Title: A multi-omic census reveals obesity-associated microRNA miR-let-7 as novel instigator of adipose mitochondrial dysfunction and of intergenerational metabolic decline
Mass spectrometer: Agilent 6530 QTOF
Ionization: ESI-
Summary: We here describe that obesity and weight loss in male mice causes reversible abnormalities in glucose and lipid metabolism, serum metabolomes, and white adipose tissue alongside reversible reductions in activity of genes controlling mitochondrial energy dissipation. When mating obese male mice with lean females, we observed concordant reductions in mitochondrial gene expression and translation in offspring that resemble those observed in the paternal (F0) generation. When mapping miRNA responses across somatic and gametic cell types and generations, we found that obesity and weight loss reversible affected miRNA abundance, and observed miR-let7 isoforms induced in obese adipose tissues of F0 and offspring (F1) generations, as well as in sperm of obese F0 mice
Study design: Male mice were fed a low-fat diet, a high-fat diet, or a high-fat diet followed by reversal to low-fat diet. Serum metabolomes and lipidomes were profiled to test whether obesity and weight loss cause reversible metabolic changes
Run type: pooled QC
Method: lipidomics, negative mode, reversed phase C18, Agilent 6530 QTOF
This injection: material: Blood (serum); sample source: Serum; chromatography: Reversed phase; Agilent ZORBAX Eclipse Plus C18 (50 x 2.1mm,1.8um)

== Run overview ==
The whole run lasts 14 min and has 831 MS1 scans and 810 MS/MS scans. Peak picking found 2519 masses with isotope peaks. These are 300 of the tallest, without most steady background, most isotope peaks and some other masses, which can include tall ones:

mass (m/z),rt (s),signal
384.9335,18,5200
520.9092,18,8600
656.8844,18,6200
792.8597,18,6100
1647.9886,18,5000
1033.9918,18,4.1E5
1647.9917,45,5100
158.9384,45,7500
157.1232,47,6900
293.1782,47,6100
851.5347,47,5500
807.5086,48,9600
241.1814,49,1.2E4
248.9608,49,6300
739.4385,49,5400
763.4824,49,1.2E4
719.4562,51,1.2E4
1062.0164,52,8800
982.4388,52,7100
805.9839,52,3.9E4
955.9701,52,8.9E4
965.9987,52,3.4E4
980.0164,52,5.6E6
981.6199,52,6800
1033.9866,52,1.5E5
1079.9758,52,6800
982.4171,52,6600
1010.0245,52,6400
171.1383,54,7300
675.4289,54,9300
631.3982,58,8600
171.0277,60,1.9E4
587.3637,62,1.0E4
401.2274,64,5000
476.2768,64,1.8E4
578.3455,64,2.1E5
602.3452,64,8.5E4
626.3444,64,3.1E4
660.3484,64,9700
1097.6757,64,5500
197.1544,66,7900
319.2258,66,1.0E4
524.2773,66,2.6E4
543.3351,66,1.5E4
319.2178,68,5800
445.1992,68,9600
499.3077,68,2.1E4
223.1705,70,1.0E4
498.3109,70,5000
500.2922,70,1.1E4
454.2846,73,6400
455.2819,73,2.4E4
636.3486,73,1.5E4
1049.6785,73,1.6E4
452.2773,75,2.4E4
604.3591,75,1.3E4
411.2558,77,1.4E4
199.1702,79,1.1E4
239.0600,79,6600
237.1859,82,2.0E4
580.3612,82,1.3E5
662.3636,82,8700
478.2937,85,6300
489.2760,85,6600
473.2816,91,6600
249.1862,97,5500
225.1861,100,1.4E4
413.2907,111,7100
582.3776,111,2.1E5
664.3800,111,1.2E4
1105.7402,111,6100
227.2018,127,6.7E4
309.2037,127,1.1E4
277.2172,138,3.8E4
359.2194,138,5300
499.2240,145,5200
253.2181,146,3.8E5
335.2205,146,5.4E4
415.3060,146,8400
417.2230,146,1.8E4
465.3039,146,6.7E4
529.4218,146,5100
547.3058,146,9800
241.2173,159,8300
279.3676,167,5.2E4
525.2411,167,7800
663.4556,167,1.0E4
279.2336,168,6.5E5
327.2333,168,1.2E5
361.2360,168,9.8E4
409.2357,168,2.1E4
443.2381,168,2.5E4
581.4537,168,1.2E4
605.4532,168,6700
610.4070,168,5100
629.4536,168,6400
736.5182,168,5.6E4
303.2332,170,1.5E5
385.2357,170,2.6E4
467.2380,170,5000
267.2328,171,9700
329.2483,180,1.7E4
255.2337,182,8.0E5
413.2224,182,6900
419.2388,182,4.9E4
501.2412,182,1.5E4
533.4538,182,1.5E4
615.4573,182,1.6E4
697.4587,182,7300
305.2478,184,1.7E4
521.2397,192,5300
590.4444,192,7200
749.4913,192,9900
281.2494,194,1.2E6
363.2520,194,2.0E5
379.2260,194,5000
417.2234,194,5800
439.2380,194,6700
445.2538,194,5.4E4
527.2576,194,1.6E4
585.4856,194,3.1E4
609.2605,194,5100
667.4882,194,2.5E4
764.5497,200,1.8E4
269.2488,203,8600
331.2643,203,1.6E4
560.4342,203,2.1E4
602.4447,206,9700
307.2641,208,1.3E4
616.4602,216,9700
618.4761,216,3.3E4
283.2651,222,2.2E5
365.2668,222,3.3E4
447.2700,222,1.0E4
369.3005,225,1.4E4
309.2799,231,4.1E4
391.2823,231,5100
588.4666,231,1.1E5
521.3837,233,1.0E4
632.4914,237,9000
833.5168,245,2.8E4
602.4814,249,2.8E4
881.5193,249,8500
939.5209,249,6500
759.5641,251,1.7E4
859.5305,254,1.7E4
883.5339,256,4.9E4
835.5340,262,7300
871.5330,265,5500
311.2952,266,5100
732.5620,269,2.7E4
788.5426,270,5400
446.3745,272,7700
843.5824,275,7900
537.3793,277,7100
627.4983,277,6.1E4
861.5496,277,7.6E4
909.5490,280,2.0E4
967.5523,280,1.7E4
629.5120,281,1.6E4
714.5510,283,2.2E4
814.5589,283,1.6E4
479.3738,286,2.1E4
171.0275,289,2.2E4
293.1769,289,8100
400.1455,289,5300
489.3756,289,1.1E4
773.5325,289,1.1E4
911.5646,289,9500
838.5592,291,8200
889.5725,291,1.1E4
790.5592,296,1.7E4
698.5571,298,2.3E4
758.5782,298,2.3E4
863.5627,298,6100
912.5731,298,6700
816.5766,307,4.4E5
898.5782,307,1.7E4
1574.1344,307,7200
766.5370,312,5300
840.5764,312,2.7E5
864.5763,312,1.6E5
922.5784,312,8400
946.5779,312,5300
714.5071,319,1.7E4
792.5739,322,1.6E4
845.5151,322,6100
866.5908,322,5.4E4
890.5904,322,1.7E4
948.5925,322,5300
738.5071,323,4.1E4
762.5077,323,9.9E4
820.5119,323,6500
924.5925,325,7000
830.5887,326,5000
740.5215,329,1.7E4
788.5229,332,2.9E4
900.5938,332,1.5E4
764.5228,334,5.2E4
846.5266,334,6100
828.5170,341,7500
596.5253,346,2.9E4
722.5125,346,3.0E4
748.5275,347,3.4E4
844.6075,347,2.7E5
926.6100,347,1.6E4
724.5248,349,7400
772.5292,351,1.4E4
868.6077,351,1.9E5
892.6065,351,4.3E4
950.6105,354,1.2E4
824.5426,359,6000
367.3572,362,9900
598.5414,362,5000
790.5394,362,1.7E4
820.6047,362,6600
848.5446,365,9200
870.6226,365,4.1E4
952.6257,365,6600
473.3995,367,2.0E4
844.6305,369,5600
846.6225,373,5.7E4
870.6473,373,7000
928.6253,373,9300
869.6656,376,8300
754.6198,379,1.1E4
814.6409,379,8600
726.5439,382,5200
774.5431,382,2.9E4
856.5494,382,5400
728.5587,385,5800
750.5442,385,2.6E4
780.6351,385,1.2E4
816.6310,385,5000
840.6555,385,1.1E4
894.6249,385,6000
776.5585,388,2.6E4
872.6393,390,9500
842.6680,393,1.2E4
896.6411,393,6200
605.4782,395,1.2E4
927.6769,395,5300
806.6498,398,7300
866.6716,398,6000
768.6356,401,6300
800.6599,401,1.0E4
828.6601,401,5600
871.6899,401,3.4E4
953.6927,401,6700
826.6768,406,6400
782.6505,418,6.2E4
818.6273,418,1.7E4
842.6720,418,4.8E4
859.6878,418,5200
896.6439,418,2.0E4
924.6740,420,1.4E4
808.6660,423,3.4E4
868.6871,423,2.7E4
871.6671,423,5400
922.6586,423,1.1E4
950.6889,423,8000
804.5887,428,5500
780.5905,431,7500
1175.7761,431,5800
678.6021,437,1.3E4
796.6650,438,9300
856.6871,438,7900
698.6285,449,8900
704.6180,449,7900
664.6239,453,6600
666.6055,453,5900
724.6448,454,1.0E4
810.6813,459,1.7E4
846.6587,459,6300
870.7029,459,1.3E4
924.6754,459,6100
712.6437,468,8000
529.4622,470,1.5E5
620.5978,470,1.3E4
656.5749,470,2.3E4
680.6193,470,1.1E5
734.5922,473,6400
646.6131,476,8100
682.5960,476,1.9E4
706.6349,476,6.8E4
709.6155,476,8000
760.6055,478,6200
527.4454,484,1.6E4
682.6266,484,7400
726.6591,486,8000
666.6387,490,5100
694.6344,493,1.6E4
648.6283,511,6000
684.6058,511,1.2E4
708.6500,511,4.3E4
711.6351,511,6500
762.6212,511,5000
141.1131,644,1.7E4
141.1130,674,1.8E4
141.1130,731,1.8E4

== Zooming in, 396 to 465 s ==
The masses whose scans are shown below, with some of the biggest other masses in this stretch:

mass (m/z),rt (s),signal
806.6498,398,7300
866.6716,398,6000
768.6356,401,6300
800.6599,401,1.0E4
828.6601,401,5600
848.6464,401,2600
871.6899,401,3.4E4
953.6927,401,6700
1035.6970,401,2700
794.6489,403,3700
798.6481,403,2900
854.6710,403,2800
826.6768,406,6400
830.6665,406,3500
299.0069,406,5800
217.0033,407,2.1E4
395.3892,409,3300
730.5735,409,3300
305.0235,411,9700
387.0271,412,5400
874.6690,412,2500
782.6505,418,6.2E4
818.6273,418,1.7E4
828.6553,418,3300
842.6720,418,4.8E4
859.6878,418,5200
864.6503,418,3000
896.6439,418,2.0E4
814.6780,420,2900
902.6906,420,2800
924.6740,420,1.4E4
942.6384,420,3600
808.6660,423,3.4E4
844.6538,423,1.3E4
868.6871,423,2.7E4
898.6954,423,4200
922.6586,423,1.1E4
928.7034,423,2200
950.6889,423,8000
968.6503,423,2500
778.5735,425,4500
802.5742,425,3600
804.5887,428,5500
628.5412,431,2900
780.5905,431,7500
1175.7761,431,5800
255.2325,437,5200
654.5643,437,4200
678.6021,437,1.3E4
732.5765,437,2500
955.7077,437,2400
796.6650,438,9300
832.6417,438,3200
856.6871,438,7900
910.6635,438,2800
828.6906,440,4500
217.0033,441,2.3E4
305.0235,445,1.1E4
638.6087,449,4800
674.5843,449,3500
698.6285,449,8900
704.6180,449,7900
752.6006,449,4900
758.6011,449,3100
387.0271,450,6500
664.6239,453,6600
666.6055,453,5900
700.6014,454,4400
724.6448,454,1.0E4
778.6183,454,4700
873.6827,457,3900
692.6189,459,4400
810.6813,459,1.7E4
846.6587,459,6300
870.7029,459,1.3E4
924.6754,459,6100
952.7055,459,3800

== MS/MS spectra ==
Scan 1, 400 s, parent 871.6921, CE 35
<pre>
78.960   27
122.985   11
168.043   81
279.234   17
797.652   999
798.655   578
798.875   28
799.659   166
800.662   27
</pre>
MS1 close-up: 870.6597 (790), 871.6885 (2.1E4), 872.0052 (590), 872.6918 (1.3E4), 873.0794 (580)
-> [M+CH3COO]- of SM 42:2;O2, C47H93N2O6P. Estimated probability 0.96.
Fragment ions: 168.043 = C4H11NO4P-; 797.652 = C46H90N2O6P- loss of C3H6O2

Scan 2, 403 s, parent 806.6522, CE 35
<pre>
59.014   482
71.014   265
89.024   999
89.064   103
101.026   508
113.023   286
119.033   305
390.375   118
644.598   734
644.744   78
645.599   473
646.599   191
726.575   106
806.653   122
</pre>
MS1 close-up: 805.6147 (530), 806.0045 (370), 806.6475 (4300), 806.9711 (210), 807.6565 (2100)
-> Likely formula C48H89NO8 ([M-H]-, ion C48H88NO8-). Estimated probability 0.76. Likely class: Sphingolipids.
Fragment ions: 59.014 = C2H3O2-; 71.014 = C3H3O2-; 89.024 = C3H5O3-; 390.375 = C26H48NO-; 644.598 = C42H78NO3-; 645.599 = C46H77O-; 646.599 = C38H80NO6-; 806.653 = precursor

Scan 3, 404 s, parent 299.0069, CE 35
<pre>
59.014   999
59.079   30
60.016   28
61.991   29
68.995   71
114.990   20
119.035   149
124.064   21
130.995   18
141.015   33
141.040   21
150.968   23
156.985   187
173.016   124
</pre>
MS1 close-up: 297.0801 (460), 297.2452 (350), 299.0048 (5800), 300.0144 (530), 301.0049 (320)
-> Fragments with one fitting formula: 119.035 C4H7O4-, 59.014 C2H3O2-.

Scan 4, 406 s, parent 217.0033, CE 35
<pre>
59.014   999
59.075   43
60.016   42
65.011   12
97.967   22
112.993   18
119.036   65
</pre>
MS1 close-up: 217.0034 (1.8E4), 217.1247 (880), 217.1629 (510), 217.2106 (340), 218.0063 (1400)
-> Fragments with one fitting formula: 59.014 C2H3O2-. Formula candidates: C4H11O6P2- 0.51; C5H5N4O4S- 0.45. The first would be C4H12O6P2 as [M-H]-.

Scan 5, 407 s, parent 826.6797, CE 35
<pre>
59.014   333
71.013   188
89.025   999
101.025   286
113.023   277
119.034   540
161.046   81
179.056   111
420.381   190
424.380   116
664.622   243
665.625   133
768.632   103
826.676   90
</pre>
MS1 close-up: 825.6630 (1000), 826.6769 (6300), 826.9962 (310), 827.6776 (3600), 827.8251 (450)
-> Fragments with one fitting formula: 101.025 C4H5O3-, 89.025 C3H5O3-, 71.013 C3H3O2-, 59.014 C2H3O2-.

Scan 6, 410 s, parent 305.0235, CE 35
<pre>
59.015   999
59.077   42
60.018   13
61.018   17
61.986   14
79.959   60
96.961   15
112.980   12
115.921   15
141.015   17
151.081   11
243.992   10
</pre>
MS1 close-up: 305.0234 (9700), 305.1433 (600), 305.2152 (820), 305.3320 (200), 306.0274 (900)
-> Likely salt cluster ion: C8H12O8Na3-. Estimated probability 0.97.

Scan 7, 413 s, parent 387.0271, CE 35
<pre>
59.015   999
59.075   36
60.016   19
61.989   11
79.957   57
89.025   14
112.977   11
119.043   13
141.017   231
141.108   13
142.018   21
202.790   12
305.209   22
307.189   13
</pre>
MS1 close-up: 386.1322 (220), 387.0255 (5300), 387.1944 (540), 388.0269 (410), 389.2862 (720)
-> Likely salt cluster ion: C10H15O10Na4-. Estimated probability 0.80.

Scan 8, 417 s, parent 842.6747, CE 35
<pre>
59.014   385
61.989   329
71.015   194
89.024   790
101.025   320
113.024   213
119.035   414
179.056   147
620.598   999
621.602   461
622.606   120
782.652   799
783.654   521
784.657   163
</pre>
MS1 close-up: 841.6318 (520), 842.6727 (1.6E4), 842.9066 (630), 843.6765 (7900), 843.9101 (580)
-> Composition C48H92NO10-; not identified further. Estimated probability 0.99. Likely class: Sphingolipids.
Fragment ions: 59.014 = C2H3O2-; 71.015 = C3H3O2-; 89.024 = C3H5O3-; 101.025 = C4H5O3-; 113.024 = C5H5O3-; 119.035 = C4H7O4-; 179.056 = C6H11O6-; 620.598 = C40H78NO3-; 782.652 = C46H88NO8- loss of C2H4O2

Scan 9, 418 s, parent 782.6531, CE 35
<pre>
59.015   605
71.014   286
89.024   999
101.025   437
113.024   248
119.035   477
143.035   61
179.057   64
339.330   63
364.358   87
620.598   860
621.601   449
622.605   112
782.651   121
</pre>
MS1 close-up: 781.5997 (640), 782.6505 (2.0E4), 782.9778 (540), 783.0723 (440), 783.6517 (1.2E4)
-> Elutes with scan 8, and together they fit one molecule, C46H89NO8, as [M+CH3COO]- there and [M-H]- here. [M-H]- of HexCer 40:1;O2, C46H89NO8. Estimated probability 0.94.
Fragment ions: 59.015 = C2H3O2-; 71.014 = C3H3O2-; 89.024 = C3H5O3-; 101.025 = C4H5O3-; 113.024 = C5H5O3-; 119.035 = C4H7O4-; 143.035 = C6H7O4-; 179.057 = C6H11O6-; 364.358 = C24H46NO-; 620.598 = C40H78NO3-; 782.651 = precursor

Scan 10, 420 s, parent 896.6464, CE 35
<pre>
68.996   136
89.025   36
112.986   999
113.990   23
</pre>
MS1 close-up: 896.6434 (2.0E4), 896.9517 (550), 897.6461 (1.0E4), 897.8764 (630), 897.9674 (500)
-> Elutes with scan 9, and the two masses fit one molecule, C46H89NO8, as [M-H]- there and [M+CF3COO]- here. [M+CF3COO]- of HexCer 40:1;O2, C46H89NO8. This ion alone may not settle the call. Estimated probability 0.90.
Fragment ions: 68.996 = CF3-; 112.986 = C2F3O2-

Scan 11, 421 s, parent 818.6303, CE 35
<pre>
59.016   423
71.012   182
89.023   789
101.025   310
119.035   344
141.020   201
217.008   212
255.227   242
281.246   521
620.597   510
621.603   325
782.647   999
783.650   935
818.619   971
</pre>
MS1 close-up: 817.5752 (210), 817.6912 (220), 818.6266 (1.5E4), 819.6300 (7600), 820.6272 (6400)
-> Elutes with scan 9, and together they fit one molecule, C46H89NO8, as [M-H]- there and [M+Cl]- here. So this ion is probably C46H89ClNO8-.

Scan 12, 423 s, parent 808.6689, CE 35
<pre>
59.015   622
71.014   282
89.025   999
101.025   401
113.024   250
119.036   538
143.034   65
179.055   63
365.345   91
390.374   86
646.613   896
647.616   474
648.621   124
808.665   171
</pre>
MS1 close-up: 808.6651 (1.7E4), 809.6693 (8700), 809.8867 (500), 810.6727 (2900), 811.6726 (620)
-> Likely formula C48H91NO8 ([M-H]-, ion C48H90NO8-). Estimated probability 0.91.
Fragment ions: 59.015 = C2H3O2-; 71.014 = C3H3O2-; 89.025 = C3H5O3-; 101.025 = C4H5O3-; 113.024 = C5H5O3-; 119.036 = C4H7O4-; 179.055 = C6H11O6-; 390.374 = C26H48NO-; 646.613 = C42H80NO3-; 647.616 = C46H79O-; 808.665 = precursor

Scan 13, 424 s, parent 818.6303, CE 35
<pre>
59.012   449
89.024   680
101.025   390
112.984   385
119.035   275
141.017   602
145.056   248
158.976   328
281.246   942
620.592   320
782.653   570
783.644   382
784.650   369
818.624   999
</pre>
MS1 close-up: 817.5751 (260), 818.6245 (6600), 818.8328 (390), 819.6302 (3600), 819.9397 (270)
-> Appears at about the same time as scan 9, and the two masses fit one molecule, C46H89NO8, as [M-H]- there and [M+Cl]- here. Without that clue: Losses from the precursor: HCl to 782.653. Fragments with one fitting formula: 101.025 C4H5O3-, 89.024 C3H5O3-.

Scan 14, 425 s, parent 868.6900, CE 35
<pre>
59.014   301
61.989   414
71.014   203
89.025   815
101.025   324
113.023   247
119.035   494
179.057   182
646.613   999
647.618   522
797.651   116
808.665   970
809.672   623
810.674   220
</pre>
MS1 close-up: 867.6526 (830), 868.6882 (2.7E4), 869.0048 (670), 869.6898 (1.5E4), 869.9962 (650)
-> Elutes with scan 12, and together they fit one molecule, C48H91NO8, as [M-H]- there and [M+CH3COO]- here. That would make the ion C50H94NO10-.
Fragment ions: 59.014 = C2H3O2-; 71.014 = C3H3O2-; 89.025 = C3H5O3-; 101.025 = C4H5O3-; 113.023 = C5H5O3-; 119.035 = C4H7O4-; 179.057 = C6H11O6-; 646.613 = C42H80NO3-; 797.651 = C47H89O9- loss of C3H5NO; 808.665 = C48H90NO8- loss of C2H4O2; 809.672 = C48H91NO8-•

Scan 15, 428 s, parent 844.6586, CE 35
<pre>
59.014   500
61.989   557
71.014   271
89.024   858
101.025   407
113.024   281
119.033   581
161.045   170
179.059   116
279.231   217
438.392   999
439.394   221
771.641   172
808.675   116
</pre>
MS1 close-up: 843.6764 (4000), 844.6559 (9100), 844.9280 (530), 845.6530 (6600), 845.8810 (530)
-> Fragments with one fitting formula: 113.024 C5H5O3-, 101.025 C4H5O3-, 89.024 C3H5O3-, 71.014 C3H3O2-, 59.014 C2H3O2-.

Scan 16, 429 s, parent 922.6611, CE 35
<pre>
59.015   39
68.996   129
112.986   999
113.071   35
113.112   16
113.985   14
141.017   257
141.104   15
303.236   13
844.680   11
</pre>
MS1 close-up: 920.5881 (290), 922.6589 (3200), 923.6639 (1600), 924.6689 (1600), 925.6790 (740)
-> Comes out with scan 12, and the two masses fit one molecule, C48H91NO8, as [M-H]- there and [M+CF3COO]- here. Probably HexCer 42:2;O2, C48H91NO8, as [M+CF3COO]-. This ion alone may not settle the call. Estimated probability 0.87.
Fragment ions: 68.996 = CF3-; 112.986 = C2F3O2-

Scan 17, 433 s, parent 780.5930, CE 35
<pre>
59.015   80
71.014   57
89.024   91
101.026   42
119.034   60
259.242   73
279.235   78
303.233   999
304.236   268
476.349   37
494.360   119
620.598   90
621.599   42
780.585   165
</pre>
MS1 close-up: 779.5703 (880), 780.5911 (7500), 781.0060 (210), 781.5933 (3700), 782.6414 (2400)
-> Likely formula C45H84NO7P ([M-H]-, ion C45H83NO7P-). Estimated probability 0.92. Likely class: Glycerophospholipids.
Fragment ions: 59.015 = C2H3O2-; 71.014 = C3H3O2-; 89.024 = C3H5O3-; 119.034 = C4H7O4-; 259.242 = C19H31-; 303.233 = C20H31O2-; 494.360 = C25H53NO6P-; 620.598 = C40H78NO3-; 780.585 = precursor

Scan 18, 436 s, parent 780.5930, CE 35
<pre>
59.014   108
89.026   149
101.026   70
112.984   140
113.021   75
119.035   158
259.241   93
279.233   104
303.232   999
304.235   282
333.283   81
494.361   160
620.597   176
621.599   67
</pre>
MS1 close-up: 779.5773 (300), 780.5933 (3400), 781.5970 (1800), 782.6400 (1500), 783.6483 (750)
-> Fragments with one fitting formula: 59.014 C2H3O2-. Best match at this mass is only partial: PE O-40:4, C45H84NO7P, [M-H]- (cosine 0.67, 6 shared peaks).

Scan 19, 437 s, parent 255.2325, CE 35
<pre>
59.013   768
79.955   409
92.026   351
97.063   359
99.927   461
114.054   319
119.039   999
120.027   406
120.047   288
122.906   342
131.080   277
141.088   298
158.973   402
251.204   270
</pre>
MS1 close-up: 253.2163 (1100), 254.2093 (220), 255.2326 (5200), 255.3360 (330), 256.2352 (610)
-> Ion formula probably C16H31O2-. Possibly formed in the source. Some main peaks are unassigned, so the spectrum may be mixed.

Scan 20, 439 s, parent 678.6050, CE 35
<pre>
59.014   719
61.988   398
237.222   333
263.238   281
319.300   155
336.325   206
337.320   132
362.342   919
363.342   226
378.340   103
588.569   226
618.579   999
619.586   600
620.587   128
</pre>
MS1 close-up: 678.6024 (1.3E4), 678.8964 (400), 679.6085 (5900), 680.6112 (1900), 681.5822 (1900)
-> Composition C42H80NO5-; not identified further. Estimated probability 1.00. Likely class: Sphingolipids.
Fragment ions: 59.014 = C2H3O2-; 237.222 = C16H29O-; 263.238 = C18H31O-; 319.300 = C22H39O-; 362.342 = C24H44NO-

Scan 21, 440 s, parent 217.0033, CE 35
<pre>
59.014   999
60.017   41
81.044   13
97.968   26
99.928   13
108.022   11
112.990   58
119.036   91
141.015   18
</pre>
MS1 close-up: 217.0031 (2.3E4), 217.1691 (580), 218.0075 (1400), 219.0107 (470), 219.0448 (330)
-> Fragments with one fitting formula: 119.036 C5H3N4-, 59.014 C2H3O2-. Formula candidates: C4H11O6P2- 0.42; C5H5N4O4S- 0.23.

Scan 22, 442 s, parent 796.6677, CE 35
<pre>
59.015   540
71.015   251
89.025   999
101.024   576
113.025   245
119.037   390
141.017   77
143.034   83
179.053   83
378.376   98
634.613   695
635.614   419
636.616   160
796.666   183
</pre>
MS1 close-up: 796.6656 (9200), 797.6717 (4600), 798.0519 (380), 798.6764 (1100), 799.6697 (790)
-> Ion formula probably C47H90NO8-. This ion alone may not settle the call. Estimated probability 0.53.
Fragment ions: 59.015 = C2H3O2-; 89.025 = C3H5O3-; 101.024 = C4H5O3-; 113.025 = C5H5O3-; 119.037 = C7H5NO-•; 143.034 = C6H7O4-; 634.613 = C41H80NO3-; 635.614 = C45H79O-; 796.666 = precursor

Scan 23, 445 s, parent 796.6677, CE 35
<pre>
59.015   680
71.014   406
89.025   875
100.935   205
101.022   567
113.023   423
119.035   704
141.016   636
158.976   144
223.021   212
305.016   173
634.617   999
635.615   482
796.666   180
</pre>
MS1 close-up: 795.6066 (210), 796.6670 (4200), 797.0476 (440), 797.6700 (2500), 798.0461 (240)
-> Likely formula C47H91NO8 ([M-H]-, ion C47H90NO8-). Estimated probability 0.88.
Fragment ions: 59.015 = C2H3O2-; 71.014 = C3H3O2-; 89.025 = C3H5O3-; 119.035 = C4H7O4-; 634.617 = C41H80NO3-; 635.615 = C45H79O-; 796.666 = precursor

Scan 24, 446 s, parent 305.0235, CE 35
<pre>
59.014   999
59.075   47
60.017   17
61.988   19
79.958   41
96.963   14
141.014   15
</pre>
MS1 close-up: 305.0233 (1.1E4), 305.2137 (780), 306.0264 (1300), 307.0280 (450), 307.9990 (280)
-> Likely salt cluster ion: C8H12O8Na3-. Estimated probability 0.97.

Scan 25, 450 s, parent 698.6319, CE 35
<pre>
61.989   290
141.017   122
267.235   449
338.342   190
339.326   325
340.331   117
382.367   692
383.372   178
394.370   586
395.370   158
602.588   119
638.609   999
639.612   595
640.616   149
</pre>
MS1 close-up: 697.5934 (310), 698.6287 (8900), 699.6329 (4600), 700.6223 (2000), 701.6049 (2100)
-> Composition C42H84NO6-; not identified further. Estimated probability 1.00. Likely class: Sphingolipids.
Fragment ions: 338.342 = C22H44NO-; 339.326 = C22H43O2-; 394.370 = C25H48NO2-; 602.588 = C40H76NO2-; 638.609 = C40H80NO4- loss of C2H4O2

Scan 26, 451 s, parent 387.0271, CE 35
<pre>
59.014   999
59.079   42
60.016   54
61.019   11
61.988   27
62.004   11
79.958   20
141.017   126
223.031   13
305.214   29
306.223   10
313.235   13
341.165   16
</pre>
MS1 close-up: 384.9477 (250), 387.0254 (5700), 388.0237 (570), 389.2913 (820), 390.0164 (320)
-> Likely salt cluster ion: C10H15O10Na4-. Estimated probability 0.80.

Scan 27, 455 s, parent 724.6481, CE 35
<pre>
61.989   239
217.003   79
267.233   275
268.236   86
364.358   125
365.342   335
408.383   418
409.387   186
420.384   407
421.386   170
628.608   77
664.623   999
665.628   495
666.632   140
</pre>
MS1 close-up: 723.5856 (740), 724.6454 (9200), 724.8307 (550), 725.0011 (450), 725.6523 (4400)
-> Composition C44H86NO6-; not identified further. Estimated probability 0.99. Likely class: Sphingolipids.
Fragment ions: 267.233 = C17H31O2-; 364.358 = C24H46NO-; 365.342 = C24H45O2-; 420.384 = C27H50NO2-; 664.623 = C42H82NO4- loss of C2H4O2

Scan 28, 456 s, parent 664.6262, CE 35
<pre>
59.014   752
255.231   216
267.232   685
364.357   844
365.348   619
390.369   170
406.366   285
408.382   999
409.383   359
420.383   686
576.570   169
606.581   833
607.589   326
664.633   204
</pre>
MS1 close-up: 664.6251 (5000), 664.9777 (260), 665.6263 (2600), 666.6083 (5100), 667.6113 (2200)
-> Elutes with scan 27, and together they fit one molecule, C42H83NO4, as [M+CH3COO]- there and [M-H]- here. The ion is then C42H82NO4-.
Fragment ions: 59.014 = C2H3O2-; 267.232 = C17H31O2-; 364.357 = C24H46NO-; 420.383 = C27H50NO2-; 576.570 = C38H74NO2- loss of C4H8O2; 606.581 = C39H76NO3- loss of C3H6O; 664.633 = precursor

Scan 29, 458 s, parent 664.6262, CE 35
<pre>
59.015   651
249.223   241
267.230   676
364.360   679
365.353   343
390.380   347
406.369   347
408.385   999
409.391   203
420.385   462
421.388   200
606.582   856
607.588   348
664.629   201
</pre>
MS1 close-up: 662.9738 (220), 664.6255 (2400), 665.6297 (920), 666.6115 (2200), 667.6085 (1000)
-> Comes out with scan 27, and together they fit one molecule, C42H83NO4, as [M+CH3COO]- there and [M-H]- here. That would make the ion C42H82NO4-.

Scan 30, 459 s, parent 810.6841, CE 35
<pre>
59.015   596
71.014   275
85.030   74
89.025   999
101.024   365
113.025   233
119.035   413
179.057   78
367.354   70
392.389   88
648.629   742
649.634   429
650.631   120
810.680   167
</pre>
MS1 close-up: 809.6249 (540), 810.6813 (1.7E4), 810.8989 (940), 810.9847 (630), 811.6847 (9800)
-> Likely formula C48H93NO8 ([M-H]-, ion C48H92NO8-). Estimated probability 0.84.
Fragment ions: 59.015 = C2H3O2-; 71.014 = C3H3O2-; 85.030 = C4H5O2-; 89.025 = C3H5O3-; 101.024 = C4H5O3-; 113.025 = C5H5O3-; 119.035 = C4H7O4-; 392.389 = C26H50NO-; 648.629 = C42H82NO3-; 810.680 = precursor

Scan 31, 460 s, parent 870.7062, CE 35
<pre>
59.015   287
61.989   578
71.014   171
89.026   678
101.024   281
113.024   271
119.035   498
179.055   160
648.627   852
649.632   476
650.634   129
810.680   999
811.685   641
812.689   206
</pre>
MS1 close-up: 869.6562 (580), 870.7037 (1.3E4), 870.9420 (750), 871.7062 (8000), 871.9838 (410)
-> Elutes with scan 30, and the two masses fit one molecule, C48H93NO8, as [M-H]- there and [M+CH3COO]- here. The ion is then C50H96NO10-.
Fragment ions: 59.015 = C2H3O2-; 71.014 = C3H3O2-; 101.024 = C4H5O3-; 113.024 = C5H5O3-; 119.035 = C4H7O4-; 648.627 = C42H82NO3-; 810.680 = C48H92NO8- loss of C2H4O2

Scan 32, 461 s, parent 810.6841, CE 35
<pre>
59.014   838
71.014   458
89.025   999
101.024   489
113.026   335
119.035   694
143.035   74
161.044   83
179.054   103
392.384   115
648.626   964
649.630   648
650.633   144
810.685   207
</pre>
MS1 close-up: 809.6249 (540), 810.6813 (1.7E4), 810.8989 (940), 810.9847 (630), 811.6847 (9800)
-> Likely formula C48H93NO8 ([M-H]-, ion C48H92NO8-). Estimated probability 0.84.
Fragment ions: 59.014 = C2H3O2-; 71.014 = C3H3O2-; 89.025 = C3H5O3-; 101.024 = C4H5O3-; 119.035 = C4H7O4-; 143.035 = C6H7O4-; 649.630 = C46H81O-; 810.685 = precursor

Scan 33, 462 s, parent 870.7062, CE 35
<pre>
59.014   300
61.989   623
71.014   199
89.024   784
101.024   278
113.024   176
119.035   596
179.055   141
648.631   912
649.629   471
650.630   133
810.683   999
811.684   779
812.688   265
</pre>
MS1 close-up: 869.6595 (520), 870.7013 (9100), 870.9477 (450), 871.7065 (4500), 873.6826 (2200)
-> Comes out with scan 30, and the two masses fit one molecule, C48H93NO8, as [M-H]- there and [M+CH3COO]- here. That would make the ion C50H96NO10-.
Fragment ions: 59.014 = C2H3O2-; 71.014 = C3H3O2-; 89.024 = C3H5O3-; 101.024 = C4H5O3-; 113.024 = C5H5O3-; 119.035 = C4H7O4-; 179.055 = C6H11O6-; 648.631 = C42H82NO3-; 810.683 = C48H92NO8- loss of C2H4O2

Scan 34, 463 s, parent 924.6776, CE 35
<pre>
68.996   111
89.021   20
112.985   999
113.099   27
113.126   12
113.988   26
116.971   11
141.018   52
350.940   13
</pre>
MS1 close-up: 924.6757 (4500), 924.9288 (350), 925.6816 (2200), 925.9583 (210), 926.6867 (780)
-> Elutes with scan 30, and together they fit one molecule, C48H93NO8, as [M-H]- there and [M+CF3COO]- here. Probably HexCer 42:1;O2, C48H93NO8, as [M+CF3COO]-. This ion alone may not settle the call. Estimated probability 0.80.
Fragment ions: 68.996 = CF3-; 112.985 = C2F3O2-

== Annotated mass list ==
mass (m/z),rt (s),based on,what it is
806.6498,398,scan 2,probably C48H89NO8 [M-H]-
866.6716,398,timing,probably [M+CH3COO]- of the molecule that gives 806.6498 (C48H89NO8)
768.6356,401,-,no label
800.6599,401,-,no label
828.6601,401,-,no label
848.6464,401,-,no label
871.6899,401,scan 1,"SM 42:2;O2, C47H93N2O6P [M+CH3COO]-"
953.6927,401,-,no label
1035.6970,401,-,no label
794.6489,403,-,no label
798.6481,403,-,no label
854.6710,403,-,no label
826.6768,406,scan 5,no label
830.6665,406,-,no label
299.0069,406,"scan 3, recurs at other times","no label (perhaps background, or a peak's tail)"
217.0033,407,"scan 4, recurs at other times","no label (perhaps background, or a peak's tail)"
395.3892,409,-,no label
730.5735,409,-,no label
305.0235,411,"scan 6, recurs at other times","probably a salt cluster ion (perhaps background, or a peak's tail)"
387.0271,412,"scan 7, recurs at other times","probably a salt cluster ion (perhaps background, or a peak's tail)"
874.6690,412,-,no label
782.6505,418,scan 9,"HexCer 40:1;O2, C46H89NO8 [M-H]-"
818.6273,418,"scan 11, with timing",probably [M+Cl]- of the molecule that gives 782.6505 (HexCer 40:1;O2)
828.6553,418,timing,probably [M+HCOO]- of the molecule that gives 782.6505 (HexCer 40:1;O2)
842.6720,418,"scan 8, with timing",probably [M+CH3COO]- of the molecule that gives 782.6505 (HexCer 40:1;O2)
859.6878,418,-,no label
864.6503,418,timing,probably [M-H+CH3COONa]- of the molecule that gives 782.6505 (HexCer 40:1;O2)
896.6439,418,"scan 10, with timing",probably [M+CF3COO]- of the molecule that gives 782.6505 (HexCer 40:1;O2)
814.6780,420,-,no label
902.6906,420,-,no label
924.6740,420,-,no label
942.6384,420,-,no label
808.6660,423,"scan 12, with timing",probably [M-H]- of the molecule that gives 922.6586 (likely HexCer 42:2;O2)
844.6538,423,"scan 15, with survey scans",probably an isotope peak of 842.6720
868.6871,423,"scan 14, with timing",probably [M+CH3COO]- of the molecule that gives 922.6586 (likely HexCer 42:2;O2)
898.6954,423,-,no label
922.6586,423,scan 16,"likely HexCer 42:2;O2, C48H91NO8 [M+CF3COO]-"
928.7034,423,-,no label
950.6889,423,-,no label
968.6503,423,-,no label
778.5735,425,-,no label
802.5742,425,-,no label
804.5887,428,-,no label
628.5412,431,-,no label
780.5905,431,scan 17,probably C45H84NO7P [M-H]-
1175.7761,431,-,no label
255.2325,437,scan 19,tentatively C16H31O2- (the spectrum may be mixed)
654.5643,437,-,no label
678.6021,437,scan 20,C42H80NO5-
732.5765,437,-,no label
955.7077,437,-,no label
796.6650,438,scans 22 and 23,probably C47H91NO8 [M-H]-
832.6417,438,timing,probably [M+Cl]- of the molecule that gives 796.6650 (C47H91NO8)
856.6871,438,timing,probably [M+CH3COO]- of the molecule that gives 796.6650 (C47H91NO8)
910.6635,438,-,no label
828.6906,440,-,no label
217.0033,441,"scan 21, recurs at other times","no label (perhaps background, or a peak's tail)"
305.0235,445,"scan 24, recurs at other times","probably a salt cluster ion (perhaps background, or a peak's tail)"
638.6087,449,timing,probably [M-H]- of the molecule that gives 698.6285 (C40H81NO4)
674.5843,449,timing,probably [M+Cl]- of the molecule that gives 698.6285 (C40H81NO4)
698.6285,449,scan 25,"C42H84NO6-, which with 638.6087, 674.5843 and 752.6006 fits [M+CH3COO]- of C40H81NO4"
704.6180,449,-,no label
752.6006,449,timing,probably [M+CF3COO]- of the molecule that gives 698.6285 (C40H81NO4)
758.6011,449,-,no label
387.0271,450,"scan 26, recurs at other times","probably a salt cluster ion (perhaps background, or a peak's tail)"
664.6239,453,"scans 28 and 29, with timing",probably [M-H]- of the molecule that gives 724.6448 (C42H83NO4)
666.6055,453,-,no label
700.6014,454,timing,probably [M+Cl]- of the molecule that gives 724.6448 (C42H83NO4)
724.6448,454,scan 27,"C44H86NO6-, which with 664.6239, 700.6014 and 778.6183 fits [M+CH3COO]- of C42H83NO4"
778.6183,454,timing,probably [M+CF3COO]- of the molecule that gives 724.6448 (C42H83NO4)
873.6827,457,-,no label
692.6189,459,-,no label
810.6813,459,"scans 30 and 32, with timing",probably [M-H]- of the molecule that gives 924.6754 (likely HexCer 42:1;O2)
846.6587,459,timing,probably [M+Cl]- of the molecule that gives 924.6754 (likely HexCer 42:1;O2)
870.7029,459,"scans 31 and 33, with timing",probably [M+CH3COO]- of the molecule that gives 924.6754 (likely HexCer 42:1;O2)
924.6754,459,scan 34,"likely HexCer 42:1;O2, C48H93NO8 [M+CF3COO]-"
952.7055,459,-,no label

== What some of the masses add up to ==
- At 398 s, 2 masses probably come from one molecule, C48H89NO8: 806.6498 [M-H]- and 866.6716 [M+CH3COO]-.
- At 418 s, 6 masses probably come from one molecule, HexCer 40:1;O2 (C46H89NO8): 782.6505 [M-H]-, 828.6553 [M+HCOO]-, 842.6720 [M+CH3COO]-, 818.6273 [M+Cl]-, 864.6503 [M-H+CH3COONa]- and 896.6439 [M+CF3COO]-.
- At 423 s, 3 masses probably come from one molecule, likely HexCer 42:2;O2 (C48H91NO8): 922.6586 [M+CF3COO]-, 808.6660 [M-H]- and 868.6871 [M+CH3COO]-.
- At 438 s, 3 masses probably come from one molecule, C47H91NO8: 796.6650 [M-H]-, 856.6871 [M+CH3COO]- and 832.6417 [M+Cl]-.
- At 449 s, 4 masses probably come from one molecule, C40H81NO4: 698.6285 [M+CH3COO]-, 638.6087 [M-H]-, 674.5843 [M+Cl]- and 752.6006 [M+CF3COO]-.
- At 454 s, 4 masses probably come from one molecule, C42H83NO4: 724.6448 [M+CH3COO]-, 664.6239 [M-H]-, 700.6014 [M+Cl]- and 778.6183 [M+CF3COO]-.
- At 459 s, 4 masses probably come from one molecule, likely HexCer 42:1;O2 (C48H93NO8): 924.6754 [M+CF3COO]-, 810.6813 [M-H]-, 870.7029 [M+CH3COO]- and 846.6587 [M+Cl]-.